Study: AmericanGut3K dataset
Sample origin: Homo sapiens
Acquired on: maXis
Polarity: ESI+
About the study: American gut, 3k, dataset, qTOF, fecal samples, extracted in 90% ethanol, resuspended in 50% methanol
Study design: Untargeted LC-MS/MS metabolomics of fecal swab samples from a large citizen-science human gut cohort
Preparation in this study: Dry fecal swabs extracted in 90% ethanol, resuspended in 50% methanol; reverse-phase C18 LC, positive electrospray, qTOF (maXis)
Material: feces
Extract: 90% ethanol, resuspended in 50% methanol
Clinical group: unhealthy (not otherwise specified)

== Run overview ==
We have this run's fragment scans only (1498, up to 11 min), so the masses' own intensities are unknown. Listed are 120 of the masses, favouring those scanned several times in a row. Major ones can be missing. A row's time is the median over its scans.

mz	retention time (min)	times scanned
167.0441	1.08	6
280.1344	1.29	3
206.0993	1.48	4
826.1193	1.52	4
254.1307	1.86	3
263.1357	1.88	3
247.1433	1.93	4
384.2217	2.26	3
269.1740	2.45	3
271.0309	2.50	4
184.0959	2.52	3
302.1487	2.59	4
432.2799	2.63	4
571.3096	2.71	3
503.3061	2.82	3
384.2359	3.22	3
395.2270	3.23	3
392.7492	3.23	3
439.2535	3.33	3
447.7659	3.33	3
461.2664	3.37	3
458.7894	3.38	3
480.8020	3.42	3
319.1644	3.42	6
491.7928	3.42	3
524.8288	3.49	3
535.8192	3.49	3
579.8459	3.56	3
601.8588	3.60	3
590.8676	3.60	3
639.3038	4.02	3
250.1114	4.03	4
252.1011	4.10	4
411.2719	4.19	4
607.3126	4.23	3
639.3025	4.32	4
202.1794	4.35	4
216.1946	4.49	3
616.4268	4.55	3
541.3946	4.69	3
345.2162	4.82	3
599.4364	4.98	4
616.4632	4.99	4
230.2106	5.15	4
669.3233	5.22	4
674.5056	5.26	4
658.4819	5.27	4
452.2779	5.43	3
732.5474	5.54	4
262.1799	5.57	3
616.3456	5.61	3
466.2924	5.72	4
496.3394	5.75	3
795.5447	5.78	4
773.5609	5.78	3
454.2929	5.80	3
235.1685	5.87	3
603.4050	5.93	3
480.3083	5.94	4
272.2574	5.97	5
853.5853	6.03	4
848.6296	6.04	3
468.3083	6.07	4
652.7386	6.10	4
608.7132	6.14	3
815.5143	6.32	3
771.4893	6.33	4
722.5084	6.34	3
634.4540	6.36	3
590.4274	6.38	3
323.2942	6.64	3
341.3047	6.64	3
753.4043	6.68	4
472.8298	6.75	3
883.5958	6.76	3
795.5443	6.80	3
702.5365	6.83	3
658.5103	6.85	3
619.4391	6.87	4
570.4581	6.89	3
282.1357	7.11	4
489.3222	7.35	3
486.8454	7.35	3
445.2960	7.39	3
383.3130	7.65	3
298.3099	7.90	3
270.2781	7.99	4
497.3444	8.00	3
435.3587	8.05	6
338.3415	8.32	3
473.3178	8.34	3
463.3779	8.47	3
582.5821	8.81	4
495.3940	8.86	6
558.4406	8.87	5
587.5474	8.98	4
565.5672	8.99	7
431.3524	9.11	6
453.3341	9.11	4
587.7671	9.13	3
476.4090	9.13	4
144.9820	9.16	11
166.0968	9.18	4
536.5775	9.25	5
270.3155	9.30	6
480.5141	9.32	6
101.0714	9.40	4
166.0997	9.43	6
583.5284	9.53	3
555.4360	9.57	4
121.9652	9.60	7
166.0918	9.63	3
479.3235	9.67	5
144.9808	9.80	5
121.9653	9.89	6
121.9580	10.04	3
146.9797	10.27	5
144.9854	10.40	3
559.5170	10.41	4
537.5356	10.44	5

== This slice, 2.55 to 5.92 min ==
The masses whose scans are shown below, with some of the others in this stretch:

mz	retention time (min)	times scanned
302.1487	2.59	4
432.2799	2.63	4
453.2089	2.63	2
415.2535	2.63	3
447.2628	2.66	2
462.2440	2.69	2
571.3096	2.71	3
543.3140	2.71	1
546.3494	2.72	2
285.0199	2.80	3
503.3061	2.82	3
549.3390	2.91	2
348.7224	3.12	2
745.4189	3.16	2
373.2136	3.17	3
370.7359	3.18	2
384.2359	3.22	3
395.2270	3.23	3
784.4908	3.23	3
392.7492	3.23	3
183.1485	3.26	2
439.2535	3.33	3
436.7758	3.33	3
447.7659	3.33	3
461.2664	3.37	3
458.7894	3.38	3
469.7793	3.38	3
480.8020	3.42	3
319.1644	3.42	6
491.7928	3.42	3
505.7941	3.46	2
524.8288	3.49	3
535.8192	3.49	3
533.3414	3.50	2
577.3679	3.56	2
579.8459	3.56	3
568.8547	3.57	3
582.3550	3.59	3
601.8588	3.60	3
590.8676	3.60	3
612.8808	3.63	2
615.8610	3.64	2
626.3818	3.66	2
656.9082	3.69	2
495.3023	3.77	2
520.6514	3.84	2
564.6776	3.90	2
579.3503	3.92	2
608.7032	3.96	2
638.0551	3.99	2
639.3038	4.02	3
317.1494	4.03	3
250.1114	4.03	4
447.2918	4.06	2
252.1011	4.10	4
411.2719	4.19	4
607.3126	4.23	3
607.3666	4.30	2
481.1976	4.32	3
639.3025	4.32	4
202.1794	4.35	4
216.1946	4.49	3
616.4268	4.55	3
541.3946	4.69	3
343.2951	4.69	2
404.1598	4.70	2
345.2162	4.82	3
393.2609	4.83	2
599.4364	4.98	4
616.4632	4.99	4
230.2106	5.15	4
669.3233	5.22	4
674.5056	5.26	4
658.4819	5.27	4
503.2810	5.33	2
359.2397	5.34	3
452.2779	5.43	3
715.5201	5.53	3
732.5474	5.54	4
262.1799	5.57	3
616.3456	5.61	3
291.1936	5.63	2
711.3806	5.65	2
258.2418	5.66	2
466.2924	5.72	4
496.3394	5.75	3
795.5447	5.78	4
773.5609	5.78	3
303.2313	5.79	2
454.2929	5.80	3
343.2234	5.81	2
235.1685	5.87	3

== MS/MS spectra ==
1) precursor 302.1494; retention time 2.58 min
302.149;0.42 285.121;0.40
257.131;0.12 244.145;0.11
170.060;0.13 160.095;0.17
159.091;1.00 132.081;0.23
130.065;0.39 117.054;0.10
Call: Likely trp-pro, NC(Cc1c[nH]c2ccccc12)C(=O)N1CCCC1C(=O)O or a close isomer (C16H19N3O3, [M+H]+). Estimated probability 0.75. Likely class: Carboxylic acids and derivatives.
Possible structures for C16H19N3O3 [M+H]+ (probability):
- trp-pro, NC(Cc1c[nH]c2ccccc12)C(=O)N1CCCC1C(=O)O, p=43%
- not listed, p=57%
Fragment ions:
- 117.054 = C5H9O3+
- 130.065 = C9H8N+
- 132.081 = C9H10N+
- 159.091 = C10H11N2+
- 170.060 = C11H8NO+
- 285.121 = C16H17N2O3+ (NH3 lost)
- 302.149 = C16H20N3O3+ precursor

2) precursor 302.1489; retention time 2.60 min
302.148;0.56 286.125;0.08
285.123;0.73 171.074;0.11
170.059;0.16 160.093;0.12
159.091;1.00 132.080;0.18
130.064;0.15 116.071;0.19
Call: Likely trp-pro, NC(Cc1c[nH]c2ccccc12)C(=O)N1CCCC1C(=O)O or a close isomer (C16H19N3O3, [M+H]+). Estimated probability 0.89. Likely class: Carboxylic acids and derivatives.
Fragment ions:
- 116.071 = C5H10NO2+
- 130.064 = C9H8N+
- 132.080 = C9H10N+
- 159.091 = C10H11N2+
- 170.059 = C11H8NO+
- 285.123 = C16H17N2O3+ (NH3 lost)
- 302.148 = C16H20N3O3+ precursor

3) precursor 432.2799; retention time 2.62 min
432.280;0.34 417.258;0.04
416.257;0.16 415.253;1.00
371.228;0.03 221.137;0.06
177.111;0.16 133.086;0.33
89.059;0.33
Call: [M+NH4]+ of C18H38O10, probably Nonaethylene glycol, OCCOCCOCCOCCOCCOCCOCCOCCOCCO. Estimated probability 0.87. Likely class: Organooxygen compounds.
Possible structures for C18H38O10 [M+NH4]+ (probability):
- Nonaethylene glycol, OCCOCCOCCOCCOCCOCCOCCOCCOCCO, p=87%
- not listed, p=13%
Fragment ions:
- 89.059 = C4H9O2+ (*CCOCCO)
- 133.086 = C6H13O3+ (*CCOCCOCCO)
- 177.111 = C8H17O4+ (*CCOCCOCCOCCO)
- 221.137 = C10H21O5+ (*CCOCCOCCOCCOCCO)
- 415.253 = C18H39O10+ (NH3 lost)
- 432.280 = C18H42NO10+ precursor

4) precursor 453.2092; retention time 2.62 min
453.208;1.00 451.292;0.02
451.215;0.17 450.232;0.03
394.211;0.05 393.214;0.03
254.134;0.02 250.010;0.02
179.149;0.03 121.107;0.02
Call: Comes out with scan 3, and the two masses fit one molecule, C18H38O10, as [M+NH4]+ there and [M+K]+ here. From this scan alone: Best ion formula, uncertain: C24H31F2O6+. A better scan would help confirm this.

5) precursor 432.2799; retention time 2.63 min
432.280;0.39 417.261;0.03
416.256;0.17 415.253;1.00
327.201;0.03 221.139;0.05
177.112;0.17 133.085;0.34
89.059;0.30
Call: [M+NH4]+ of C18H38O10, probably Nonaethylene glycol, OCCOCCOCCOCCOCCOCCOCCOCCOCCO. Estimated probability 0.87. Likely class: Organooxygen compounds.
Possible structures for C18H38O10 [M+NH4]+ (probability):
- Nonaethylene glycol, OCCOCCOCCOCCOCCOCCOCCOCCOCCO, p=87%
- not listed, p=13%
Fragment ions:
- 89.059 = C4H9O2+ (*CCOCCO)
- 133.085 = C6H13O3+ (*CCOCCOCCO)
- 177.112 = C8H17O4+ (*CCOCCOCCOCCO)
- 221.139 = C10H21O5+ (*CCOCCOCCOCCOCCO)
- 415.253 = C18H39O10+ (NH3 lost)
- 432.280 = C18H42NO10+ precursor

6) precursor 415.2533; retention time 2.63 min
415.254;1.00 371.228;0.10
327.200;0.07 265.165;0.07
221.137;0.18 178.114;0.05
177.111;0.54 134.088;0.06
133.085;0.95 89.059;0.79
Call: Comes out with scan 3, and the two masses fit one molecule, C18H38O10, as [M+NH4]+ there and [M+H]+ here. Neutral formula C18H38O10 ([M+H]+); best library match Nonaethylene glycol, SMILES OCCOCCOCCOCCOCCOCCOCCOCCOCCO. Belongs to Organic oxygen compounds / Organooxygen compounds.
Fragment ions:
- 89.059 = C4H9O2+ (*CCOCCO)
- 133.085 = C6H13O3+ (*CCOCCOCCO)
- 177.111 = C8H17O4+ (*CCOCCOCCOCCO)
- 221.137 = C10H21O5+ (*CCOCCOCCOCCOCCO)
- 265.165 = C12H25O6+ (*CCOCCOCCOCCOCCOCCO)
- 327.200 = C14H31O8+ (*OCCOCCOCCOCCOCCOCCOCCO)
- 371.228 = C16H35O9+ (C2H4O lost)
- 415.254 = C18H39O10+ precursor

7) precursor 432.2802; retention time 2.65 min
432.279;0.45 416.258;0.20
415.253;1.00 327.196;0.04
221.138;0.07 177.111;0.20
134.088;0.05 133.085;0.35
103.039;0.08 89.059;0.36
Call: [M+NH4]+ of C18H38O10, probably Nonaethylene glycol, OCCOCCOCCOCCOCCOCCOCCOCCOCCO. Estimated probability 0.87. Likely class: Organooxygen compounds.
Possible structures for C18H38O10 [M+NH4]+ (probability):
- Nonaethylene glycol, OCCOCCOCCOCCOCCOCCOCCOCCOCCO, p=87%
- not listed, p=13%
Fragment ions:
- 89.059 = C4H9O2+ (*CCOCCO)
- 103.039 = C4H7O3+
- 133.085 = C6H13O3+ (*CCOCCOCCO)
- 177.111 = C8H17O4+ (*CCOCCOCCOCCO)
- 221.138 = C10H21O5+ (*CCOCCOCCOCCOCCO)
- 415.253 = C18H39O10+ (NH3 lost)
- 432.279 = C18H42NO10+ precursor

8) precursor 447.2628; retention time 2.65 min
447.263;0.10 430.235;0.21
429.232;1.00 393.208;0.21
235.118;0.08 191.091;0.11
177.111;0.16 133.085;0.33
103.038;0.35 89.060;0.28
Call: Fragments with one fitting formula: 103.038 C4H7O3+, 89.060 C4H9O2+. Commonly read as 89.060 (polyethylene glycol unit), though other structures fit. Formula: undetermined. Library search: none.

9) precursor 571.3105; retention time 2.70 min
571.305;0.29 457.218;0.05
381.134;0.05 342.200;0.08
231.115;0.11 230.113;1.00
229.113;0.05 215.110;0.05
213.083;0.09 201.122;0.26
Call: Best ion formula, uncertain: C25H43N6O9+. A better scan would help confirm this. Estimated probability 0.80.
Possible structures for C25H42N6O9 [M+H]+ (probability):
- CCC(C)C(NC(=O)C(N)CCC(=O)O)C(=O)NC(C(=O)N1CCCC1C(=O)NC(CC(N)=O)C(=O)O)C(C)C, p=5%
- CCC(C)C(NC(=O)C(N)CC(=O)O)C(=O)NC(C(=O)N1CCCC1C(=O)NC(CC(N)=O)C(=O)O)C(C)CC (in silico), p=4%
- CC(C)CC(NC(=O)C(CCC(=O)O)NC(=O)C(N)C(C)C)C(=O)NC(CC(N)=O)C(=O)N1CCCC1C(=O)O (in silico), p=3%
- not listed, p=88%
Fragment ions:
- 213.083 = C4H13N4O6+
- 229.113 = C5H17N4O6+
- 230.113 = C9H16N3O4+
- 381.134 = C11H21N6O9+
- 571.305 = C25H43N6O9+ precursor

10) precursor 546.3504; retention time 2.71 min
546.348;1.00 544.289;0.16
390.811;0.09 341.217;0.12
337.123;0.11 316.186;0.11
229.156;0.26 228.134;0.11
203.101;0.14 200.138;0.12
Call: Formula: undetermined. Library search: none.

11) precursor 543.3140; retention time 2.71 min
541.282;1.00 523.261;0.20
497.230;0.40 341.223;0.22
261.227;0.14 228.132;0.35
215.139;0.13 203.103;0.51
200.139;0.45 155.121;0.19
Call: Formula: undetermined. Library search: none.

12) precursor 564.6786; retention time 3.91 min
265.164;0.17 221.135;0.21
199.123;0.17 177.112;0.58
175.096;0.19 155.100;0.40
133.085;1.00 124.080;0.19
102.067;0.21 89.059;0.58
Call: Fragments with one fitting formula: 89.059 C4H9O2+. Commonly read as 89.059 (polyethylene glycol unit), though other structures fit. Formula: undetermined. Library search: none.

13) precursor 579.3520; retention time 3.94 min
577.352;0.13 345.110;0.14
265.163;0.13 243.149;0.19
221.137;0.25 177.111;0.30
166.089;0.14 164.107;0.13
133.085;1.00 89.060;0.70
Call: Best ion formula, uncertain: C32H51O9+. A better scan would help confirm this. Estimated probability 0.82.
Fragment ions:
- 265.163 = C12H25O6+

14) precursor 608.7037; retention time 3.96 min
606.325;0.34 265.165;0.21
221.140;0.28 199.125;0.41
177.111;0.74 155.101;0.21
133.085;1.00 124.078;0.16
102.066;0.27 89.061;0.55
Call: Fragments with one fitting formula: 89.061 C4H9O2+. Commonly read as 89.061 (polyethylene glycol unit), though other structures fit. Formula: undetermined. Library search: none.

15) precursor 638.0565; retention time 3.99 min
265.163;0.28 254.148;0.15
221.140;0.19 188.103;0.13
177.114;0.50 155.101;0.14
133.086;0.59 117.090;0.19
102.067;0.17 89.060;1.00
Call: Fragments with one fitting formula: 89.060 C4H9O2+. Commonly read as 89.060 (polyethylene glycol unit), though other structures fit. Formula: undetermined. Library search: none.

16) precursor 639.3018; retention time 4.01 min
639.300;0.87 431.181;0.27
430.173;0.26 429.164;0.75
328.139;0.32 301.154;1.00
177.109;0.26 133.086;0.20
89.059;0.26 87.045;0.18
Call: Fragments with one fitting formula: 133.086 C6H13O3+, 89.059 C4H9O2+, 87.045 C4H7O2+. Commonly read as 133.086 (polyethylene glycol unit), 89.059 (polyethylene glycol unit), though other structures fit. Formula: undetermined. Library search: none.

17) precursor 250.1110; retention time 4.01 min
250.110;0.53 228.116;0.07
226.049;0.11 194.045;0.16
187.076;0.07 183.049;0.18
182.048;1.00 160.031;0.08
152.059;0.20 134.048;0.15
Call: Best ion formula, uncertain: C11H16N5S+. A better scan would help confirm this.

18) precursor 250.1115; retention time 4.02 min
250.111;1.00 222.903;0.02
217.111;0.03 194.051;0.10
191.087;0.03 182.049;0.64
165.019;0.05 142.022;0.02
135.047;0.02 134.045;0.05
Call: Likely formula C11H15N5S ([M+H]+, ion C11H16N5S+). A better scan would help confirm this. Estimated probability 0.71.
Possible structures for C11H15N5S [M+H]+ (probability):
- N-(3-methylbut-2-enyl)-2-methylsulfanyl-7H-purin-6-amine, CSc1nc(NCC=C(C)C)c2[nH]cnc2n1, p=17%
- not listed, p=83%
Fragment ions:
- 134.045 = C5H4N5+
- 182.049 = C6H8N5S+ (C5H8 lost)
- 250.111 = C11H16N5S+ precursor

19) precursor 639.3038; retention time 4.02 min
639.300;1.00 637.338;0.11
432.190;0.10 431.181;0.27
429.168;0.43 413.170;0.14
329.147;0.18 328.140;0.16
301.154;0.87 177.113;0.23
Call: Formula: undetermined. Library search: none.

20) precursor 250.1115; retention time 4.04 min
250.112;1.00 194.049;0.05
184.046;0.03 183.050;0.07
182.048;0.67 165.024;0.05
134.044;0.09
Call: Likely formula C11H15N5S ([M+H]+, ion C11H16N5S+). A better scan would help confirm this. Estimated probability 0.71.
Possible structures for C11H15N5S [M+H]+ (probability):
- N-(3-methylbut-2-enyl)-2-methylsulfanyl-7H-purin-6-amine, CSc1nc(NCC=C(C)C)c2[nH]cnc2n1, p=17%
- not listed, p=83%
Fragment ions:
- 182.048 = C6H8N5S+ (C5H8 lost)
- 194.049 = C7H8N5S+ (C4H8 lost)
- 250.112 = C11H16N5S+ precursor

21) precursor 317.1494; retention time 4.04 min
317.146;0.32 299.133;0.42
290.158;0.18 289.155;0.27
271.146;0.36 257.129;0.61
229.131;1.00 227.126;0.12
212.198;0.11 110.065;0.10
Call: Ion formula C17H21N2O4+; adduct and structure open. A better scan would help confirm this.

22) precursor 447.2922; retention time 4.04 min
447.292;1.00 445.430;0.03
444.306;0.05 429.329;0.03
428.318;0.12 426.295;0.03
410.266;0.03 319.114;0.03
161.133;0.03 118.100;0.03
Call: Best ion formula, uncertain: C21H44NaO8+. This ion alone may not settle the call.

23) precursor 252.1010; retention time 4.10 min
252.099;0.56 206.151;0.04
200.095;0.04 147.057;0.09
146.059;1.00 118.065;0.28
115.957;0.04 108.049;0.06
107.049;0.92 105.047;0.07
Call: Fragments with one fitting formula: 118.065 C8H8N+. Formula: undetermined. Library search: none.

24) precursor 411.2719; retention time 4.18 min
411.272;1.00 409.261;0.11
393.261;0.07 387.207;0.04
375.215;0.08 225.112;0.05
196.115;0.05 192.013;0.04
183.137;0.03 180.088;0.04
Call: Neutral losses: H2O to 393.261. Formula: undetermined. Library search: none.

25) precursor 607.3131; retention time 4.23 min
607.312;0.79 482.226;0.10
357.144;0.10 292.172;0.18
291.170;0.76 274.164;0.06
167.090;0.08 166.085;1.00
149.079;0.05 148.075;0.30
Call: Best ion formula, uncertain: C33H43N4O7+. Estimated probability 0.88. Likely class: Tetrapyrroles and derivatives.
Fragment ions:
- 148.075 = C9H10NO+
- 166.085 = C9H12NO2+
- 274.164 = C13H24NO5+
- 291.170 = C16H23N2O3+
- 357.144 = C19H21N2O5+
- 482.226 = C26H32N3O6+
- 607.312 = C33H43N4O7+ precursor

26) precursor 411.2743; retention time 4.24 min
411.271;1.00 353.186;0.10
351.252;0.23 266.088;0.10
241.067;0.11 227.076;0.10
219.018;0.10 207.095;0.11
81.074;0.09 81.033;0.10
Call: Best ion formula, uncertain: C23H39O6+.

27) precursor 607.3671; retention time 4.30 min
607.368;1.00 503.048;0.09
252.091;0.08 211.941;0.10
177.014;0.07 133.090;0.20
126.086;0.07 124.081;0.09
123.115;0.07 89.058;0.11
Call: Best ion formula, uncertain: C28H56NaO12+. This ion alone may not settle the call.

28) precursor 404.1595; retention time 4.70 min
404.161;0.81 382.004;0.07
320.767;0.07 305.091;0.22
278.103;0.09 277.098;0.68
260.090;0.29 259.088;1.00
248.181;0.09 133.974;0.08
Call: Likely formula C23H21N3O4 ([M+H]+, ion C23H22N3O4+). Estimated probability 0.79.
Fragment ions:
- 259.088 = C17H11N2O+
- 277.098 = C17H13N2O2+
- 305.091 = C18H13N2O3+ (C5H9NO lost)
- 404.161 = C23H22N3O4+ precursor

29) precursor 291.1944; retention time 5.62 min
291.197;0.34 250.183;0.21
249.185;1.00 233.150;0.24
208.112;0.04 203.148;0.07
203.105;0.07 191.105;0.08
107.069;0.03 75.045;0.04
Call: Ion formula C18H27O3+; adduct and structure open. A better scan would help confirm this. Estimated probability 0.98.
Possible structures for C18H26O3 [M+H]+ (probability):
- Octinoxate, CCCCC(CC)COC(=O)C=Cc1ccc(OC)cc1, p=23%
- COc1cc(C)c(OC(C)=O)c2c1C(C)CCC2C(C)C, p=3%
- not listed, p=74%
Fragment ions:
- 191.105 = C12H15O2+
- 203.105 = C13H15O2+ (C5H12O lost)
- 249.185 = C16H25O2+ (C2H2O lost)
- 291.197 = C18H27O3+ precursor

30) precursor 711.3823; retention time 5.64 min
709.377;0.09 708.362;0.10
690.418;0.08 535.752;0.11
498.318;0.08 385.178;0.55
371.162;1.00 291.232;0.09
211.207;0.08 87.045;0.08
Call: Fragments with one fitting formula: 87.045 C4H7O2+. Formula: undetermined. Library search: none.

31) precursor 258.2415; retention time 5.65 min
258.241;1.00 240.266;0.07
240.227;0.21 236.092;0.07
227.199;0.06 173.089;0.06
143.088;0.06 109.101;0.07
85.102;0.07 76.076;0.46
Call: Likely formula C15H31NO2 ([M+H]+, ion C15H32NO2+). A better scan would help confirm this. Estimated probability 0.91.
Possible structures for C15H31NO2 [M+H]+ (probability):
- Lauric isopropanolamide, CCCCCCCCCCCC(=O)NCC(C)O, p=36%
- not listed, p=64%
Fragment ions:
- 76.076 = C3H10NO+
- 85.102 = C6H13+
- 109.101 = C8H13+
- 227.199 = C14H27O2+ (CH5N lost)
- 258.241 = C15H32NO2+ precursor

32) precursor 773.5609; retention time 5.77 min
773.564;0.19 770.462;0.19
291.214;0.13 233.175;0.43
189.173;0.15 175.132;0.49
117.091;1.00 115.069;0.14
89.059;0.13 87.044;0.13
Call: [M+H]+ of C39H80O14; best candidate, uncertain: CC(O)COC(C)COC(C)COC(C)COC(C)COC(C)COC(C)COC(C)COC(C)COC(C)COC(C)COC(C)COC(C)CO. A better scan would help confirm this. Estimated probability 0.66.
Possible structures for C39H80O14 [M+H]+ (probability):
- CC(O)COC(C)COC(C)COC(C)COC(C)COC(C)COC(C)COC(C)COC(C)COC(C)COC(C)COC(C)COC(C)CO, p=66%
- not listed, p=34%
Fragment ions:
- 87.044 = C4H7O2+
- 89.059 = C4H9O2+
- 117.091 = C6H13O2+
- 175.132 = C9H19O3+
- 233.175 = C12H25O4+
- 291.214 = C15H31O5+
- 773.564 = C39H81O14+ precursor

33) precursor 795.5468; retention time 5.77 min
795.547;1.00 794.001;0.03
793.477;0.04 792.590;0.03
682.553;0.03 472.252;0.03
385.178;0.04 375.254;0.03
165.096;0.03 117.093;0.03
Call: Elutes with scan 32, and the two masses fit one molecule, C39H80O14, as [M+H]+ there and [M+Na]+ here. That would make the ion C39H80NaO14+.

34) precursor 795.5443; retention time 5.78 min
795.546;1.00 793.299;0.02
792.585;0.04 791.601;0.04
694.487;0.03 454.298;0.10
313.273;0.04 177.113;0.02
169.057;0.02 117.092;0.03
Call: Elutes with scan 32, and the two masses fit one molecule, C39H80O14, as [M+H]+ there and [M+Na]+ here. That would make the ion C39H80NaO14+.

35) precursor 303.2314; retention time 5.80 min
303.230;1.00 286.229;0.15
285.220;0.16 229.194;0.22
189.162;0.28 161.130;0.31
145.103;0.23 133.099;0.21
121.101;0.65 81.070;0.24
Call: Ion formula C20H31O2+; adduct and structure open.

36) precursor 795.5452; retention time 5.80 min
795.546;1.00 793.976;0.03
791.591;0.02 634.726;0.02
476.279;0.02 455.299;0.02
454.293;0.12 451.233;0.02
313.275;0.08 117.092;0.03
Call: Comes out with scan 32, and together they fit one molecule, C39H80O14, as [M+H]+ there and [M+Na]+ here. That would make the ion C39H80NaO14+.

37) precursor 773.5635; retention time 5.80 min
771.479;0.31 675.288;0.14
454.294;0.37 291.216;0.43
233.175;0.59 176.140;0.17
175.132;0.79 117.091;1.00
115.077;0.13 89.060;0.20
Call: Best ion formula, uncertain: C39H81O14+. Estimated probability 0.58.
Possible structures for C39H80O14 [M+H]+ (probability):
- CC(O)COC(C)COC(C)COC(C)COC(C)COC(C)COC(C)COC(C)COC(C)COC(C)COC(C)COC(C)COC(C)CO, p=38%
- not listed, p=62%
Fragment ions:
- 89.060 = C4H9O2+
- 117.091 = C6H13O2+
- 175.132 = C9H19O3+
- 233.175 = C12H25O4+
- 291.216 = C15H31O5+

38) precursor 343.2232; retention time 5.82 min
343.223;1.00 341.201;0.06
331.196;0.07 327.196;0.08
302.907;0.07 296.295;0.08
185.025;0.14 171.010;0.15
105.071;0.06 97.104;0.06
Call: Best ion formula, uncertain: C20H32NaO3+. A better scan would help confirm this.

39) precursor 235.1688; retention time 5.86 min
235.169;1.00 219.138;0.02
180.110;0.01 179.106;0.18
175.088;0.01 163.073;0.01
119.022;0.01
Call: [M+H]+ of C15H22O2, probably 3,5-Ditert-butyl-4-hydroxybenzaldehyde, CC(C)(C)c1cc(C=O)cc(C(C)(C)C)c1O. Estimated probability 0.90.
Possible structures for C15H22O2 [M+H]+ (probability):
- 3,5-Ditert-butyl-4-hydroxybenzaldehyde, CC(C)(C)c1cc(C=O)cc(C(C)(C)C)c1O, p=90%
- 3,5-Di-tert-butylsalicylaldehyde, CC(C)(C)c1cc(C=O)c(O)c(C(C)(C)C)c1, p=5%
- not listed, p=5%
Fragment ions:
- 179.106 = C11H15O2+ (*c1cc(C=O)cc(C(C)(C)C)c1O)
- 219.138 = C14H19O2+ (CH4 lost)
- 235.169 = C15H23O2+ precursor

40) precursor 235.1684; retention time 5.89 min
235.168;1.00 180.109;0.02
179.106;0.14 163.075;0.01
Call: [M+H]+ of C15H22O2, probably 3,5-Ditert-butyl-4-hydroxybenzaldehyde, CC(C)(C)c1cc(C=O)cc(C(C)(C)C)c1O. Estimated probability 0.73.
Possible structures for C15H22O2 [M+H]+ (probability):
- 3,5-Ditert-butyl-4-hydroxybenzaldehyde, CC(C)(C)c1cc(C=O)cc(C(C)(C)C)c1O, p=73%
- 3,5-Di-tert-butylsalicylaldehyde, CC(C)(C)c1cc(C=O)c(O)c(C(C)(C)C)c1, p=19%
- not listed, p=8%
Fragment ions:
- 163.075 = C10H11O2+ (C5H12 lost)
- 179.106 = C11H15O2+ (*c1cc(C=O)cc(C(C)(C)C)c1O)
- 235.168 = C15H23O2+ precursor

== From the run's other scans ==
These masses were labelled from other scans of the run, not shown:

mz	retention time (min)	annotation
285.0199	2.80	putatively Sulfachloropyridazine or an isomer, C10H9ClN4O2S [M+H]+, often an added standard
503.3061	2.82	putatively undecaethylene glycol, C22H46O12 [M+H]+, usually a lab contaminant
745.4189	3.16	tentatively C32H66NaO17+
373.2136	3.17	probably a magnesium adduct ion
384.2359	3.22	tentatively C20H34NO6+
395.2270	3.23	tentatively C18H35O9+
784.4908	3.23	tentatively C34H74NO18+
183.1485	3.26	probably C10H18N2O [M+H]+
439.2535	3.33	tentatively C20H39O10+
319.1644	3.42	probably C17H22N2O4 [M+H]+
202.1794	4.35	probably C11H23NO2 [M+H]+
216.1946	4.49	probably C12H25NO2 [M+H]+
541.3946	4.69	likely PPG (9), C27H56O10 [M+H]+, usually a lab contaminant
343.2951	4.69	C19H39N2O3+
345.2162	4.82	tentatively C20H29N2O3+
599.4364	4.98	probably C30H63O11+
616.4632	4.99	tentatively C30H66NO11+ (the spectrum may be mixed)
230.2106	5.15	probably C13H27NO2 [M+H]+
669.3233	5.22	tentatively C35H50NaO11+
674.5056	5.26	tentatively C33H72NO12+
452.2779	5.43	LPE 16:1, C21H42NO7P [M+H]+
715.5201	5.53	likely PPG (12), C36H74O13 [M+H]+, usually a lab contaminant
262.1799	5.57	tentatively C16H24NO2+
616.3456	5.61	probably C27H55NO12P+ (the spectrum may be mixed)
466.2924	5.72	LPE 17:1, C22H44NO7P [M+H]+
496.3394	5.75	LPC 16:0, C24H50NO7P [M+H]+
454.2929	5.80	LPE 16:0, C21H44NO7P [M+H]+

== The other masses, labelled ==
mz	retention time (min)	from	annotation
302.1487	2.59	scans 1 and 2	likely trp-pro or an isomer, C16H19N3O3 [M+H]+
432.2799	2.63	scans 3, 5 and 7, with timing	probably [M+NH4]+ of the molecule that gives 415.2535 (putatively Nonaethylene glycol), usually a lab contaminant
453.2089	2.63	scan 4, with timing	tentatively C24H31F2O6+, though it may just be [M+K]+ of the molecule that gives 415.2535 (putatively Nonaethylene glycol), usually a lab contaminant
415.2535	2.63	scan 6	putatively Nonaethylene glycol, C18H38O10 [M+H]+, usually a lab contaminant
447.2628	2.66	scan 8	not assigned
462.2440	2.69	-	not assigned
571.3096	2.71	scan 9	tentatively C25H43N6O9+
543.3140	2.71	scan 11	not assigned
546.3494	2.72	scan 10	not assigned
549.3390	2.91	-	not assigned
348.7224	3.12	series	likely an ethoxylated polymer, in a series with steps of C2H4O
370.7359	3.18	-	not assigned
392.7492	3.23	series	likely an ethoxylated polymer, in a series with steps of C2H4O
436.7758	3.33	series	likely an ethoxylated polymer, in a series with steps of C2H4O
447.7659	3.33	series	likely an ethoxylated polymer, in a series with steps of C2H4O
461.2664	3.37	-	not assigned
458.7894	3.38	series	likely an ethoxylated polymer, in a series with steps of C2H4O
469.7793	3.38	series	likely an ethoxylated polymer, in a series with steps of C2H4O
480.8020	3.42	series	likely an ethoxylated polymer, in a series with steps of C2H4O
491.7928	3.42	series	likely an ethoxylated polymer, in a series with steps of C2H4O
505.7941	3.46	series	likely an ethoxylated polymer, in a series with steps of C2H4O
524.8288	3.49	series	likely an ethoxylated polymer, in a series with steps of C2H4O
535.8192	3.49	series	likely an ethoxylated polymer, in a series with steps of C2H4O
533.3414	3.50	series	likely an ethoxylated polymer, in a series with steps of C2H4O
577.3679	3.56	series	likely an ethoxylated polymer, in a series with steps of C2H4O
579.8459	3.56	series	likely an ethoxylated polymer, in a series with steps of C2H4O
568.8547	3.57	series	likely an ethoxylated polymer, in a series with steps of C2H4O
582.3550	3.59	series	likely an ethoxylated polymer, in a series with steps of C2H4O
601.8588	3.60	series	likely an ethoxylated polymer, in a series with steps of C2H4O
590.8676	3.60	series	likely an ethoxylated polymer, in a series with steps of C2H4O
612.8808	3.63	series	likely an ethoxylated polymer, in a series with steps of C2H4O
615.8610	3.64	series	likely an ethoxylated polymer, in a series with steps of C2H4O
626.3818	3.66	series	likely an ethoxylated polymer, in a series with steps of C2H4O
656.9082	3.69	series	likely an ethoxylated polymer, in a series with steps of C2H4O
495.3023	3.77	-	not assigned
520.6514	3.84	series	likely an ethoxylated polymer, in a series with steps of C2H4O
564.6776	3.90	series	likely an ethoxylated polymer, in a series with steps of C2H4O
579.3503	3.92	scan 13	tentatively C32H51O9+, in a PEG-type series, so probably a contaminant
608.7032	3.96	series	likely an ethoxylated polymer, in a series with steps of C2H4O
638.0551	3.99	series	likely an ethoxylated polymer, in a series with steps of C2H4O
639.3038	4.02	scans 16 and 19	not assigned
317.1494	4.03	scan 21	probably C17H21N2O4+
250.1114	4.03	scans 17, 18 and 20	probably C11H15N5S [M+H]+
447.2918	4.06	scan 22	tentatively C21H44NaO8+
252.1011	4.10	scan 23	not assigned
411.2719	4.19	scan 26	tentatively C23H39O6+
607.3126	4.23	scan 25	tentatively C33H43N4O7+
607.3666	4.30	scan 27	tentatively C28H56NaO12+
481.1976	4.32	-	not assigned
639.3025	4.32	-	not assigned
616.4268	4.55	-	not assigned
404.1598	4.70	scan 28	probably C23H21N3O4 [M+H]+
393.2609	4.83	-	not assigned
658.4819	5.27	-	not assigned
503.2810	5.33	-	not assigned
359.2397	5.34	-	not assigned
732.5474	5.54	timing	probably [M+NH4]+ of the molecule that gives 715.5201 (likely PPG (12)), usually a lab contaminant
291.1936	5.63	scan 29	probably C18H27O3+
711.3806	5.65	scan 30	not assigned
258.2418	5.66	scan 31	probably C15H31NO2 [M+H]+
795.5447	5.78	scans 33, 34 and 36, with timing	probably [M+Na]+ of the molecule that gives 773.5609 (C39H80O14), usually a lab contaminant
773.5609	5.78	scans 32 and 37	tentatively CC(O)COC(C)COC(C)COC(C)COC(C)COC(C)COC(C)COC(C)COC(C)COC(C)COC(C)COC(C)COC(C)CO, C39H80O14 [M+H]+, usually a lab contaminant
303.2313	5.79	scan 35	probably C20H31O2+
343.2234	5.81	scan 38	tentatively C20H32NaO3+
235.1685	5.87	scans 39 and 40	likely 3,5-Ditert-butyl-4-hydroxybenzaldehyde, C15H22O2 [M+H]+, usually a lab contaminant

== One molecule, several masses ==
- At 2.63 min, 2 masses probably come from one molecule, putatively Nonaethylene glycol (C18H38O10), usually a lab contaminant: 415.2535 [M+H]+ and 432.2799 [M+NH4]+.
- At 5.53 min, 2 masses probably come from one molecule, likely PPG (12) (C36H74O13), usually a lab contaminant: 715.5201 [M+H]+ and 732.5474 [M+NH4]+.
- At 5.78 min, 2 masses probably come from one molecule, tentatively CC(O)COC(C)COC(C)COC(C)COC(C)COC(C)COC(C)COC(C)COC(C)COC(C)COC(C)COC(C)COC(C)CO (C39H80O14), usually a lab contaminant: 773.5609 [M+H]+ and 795.5447 [M+Na]+.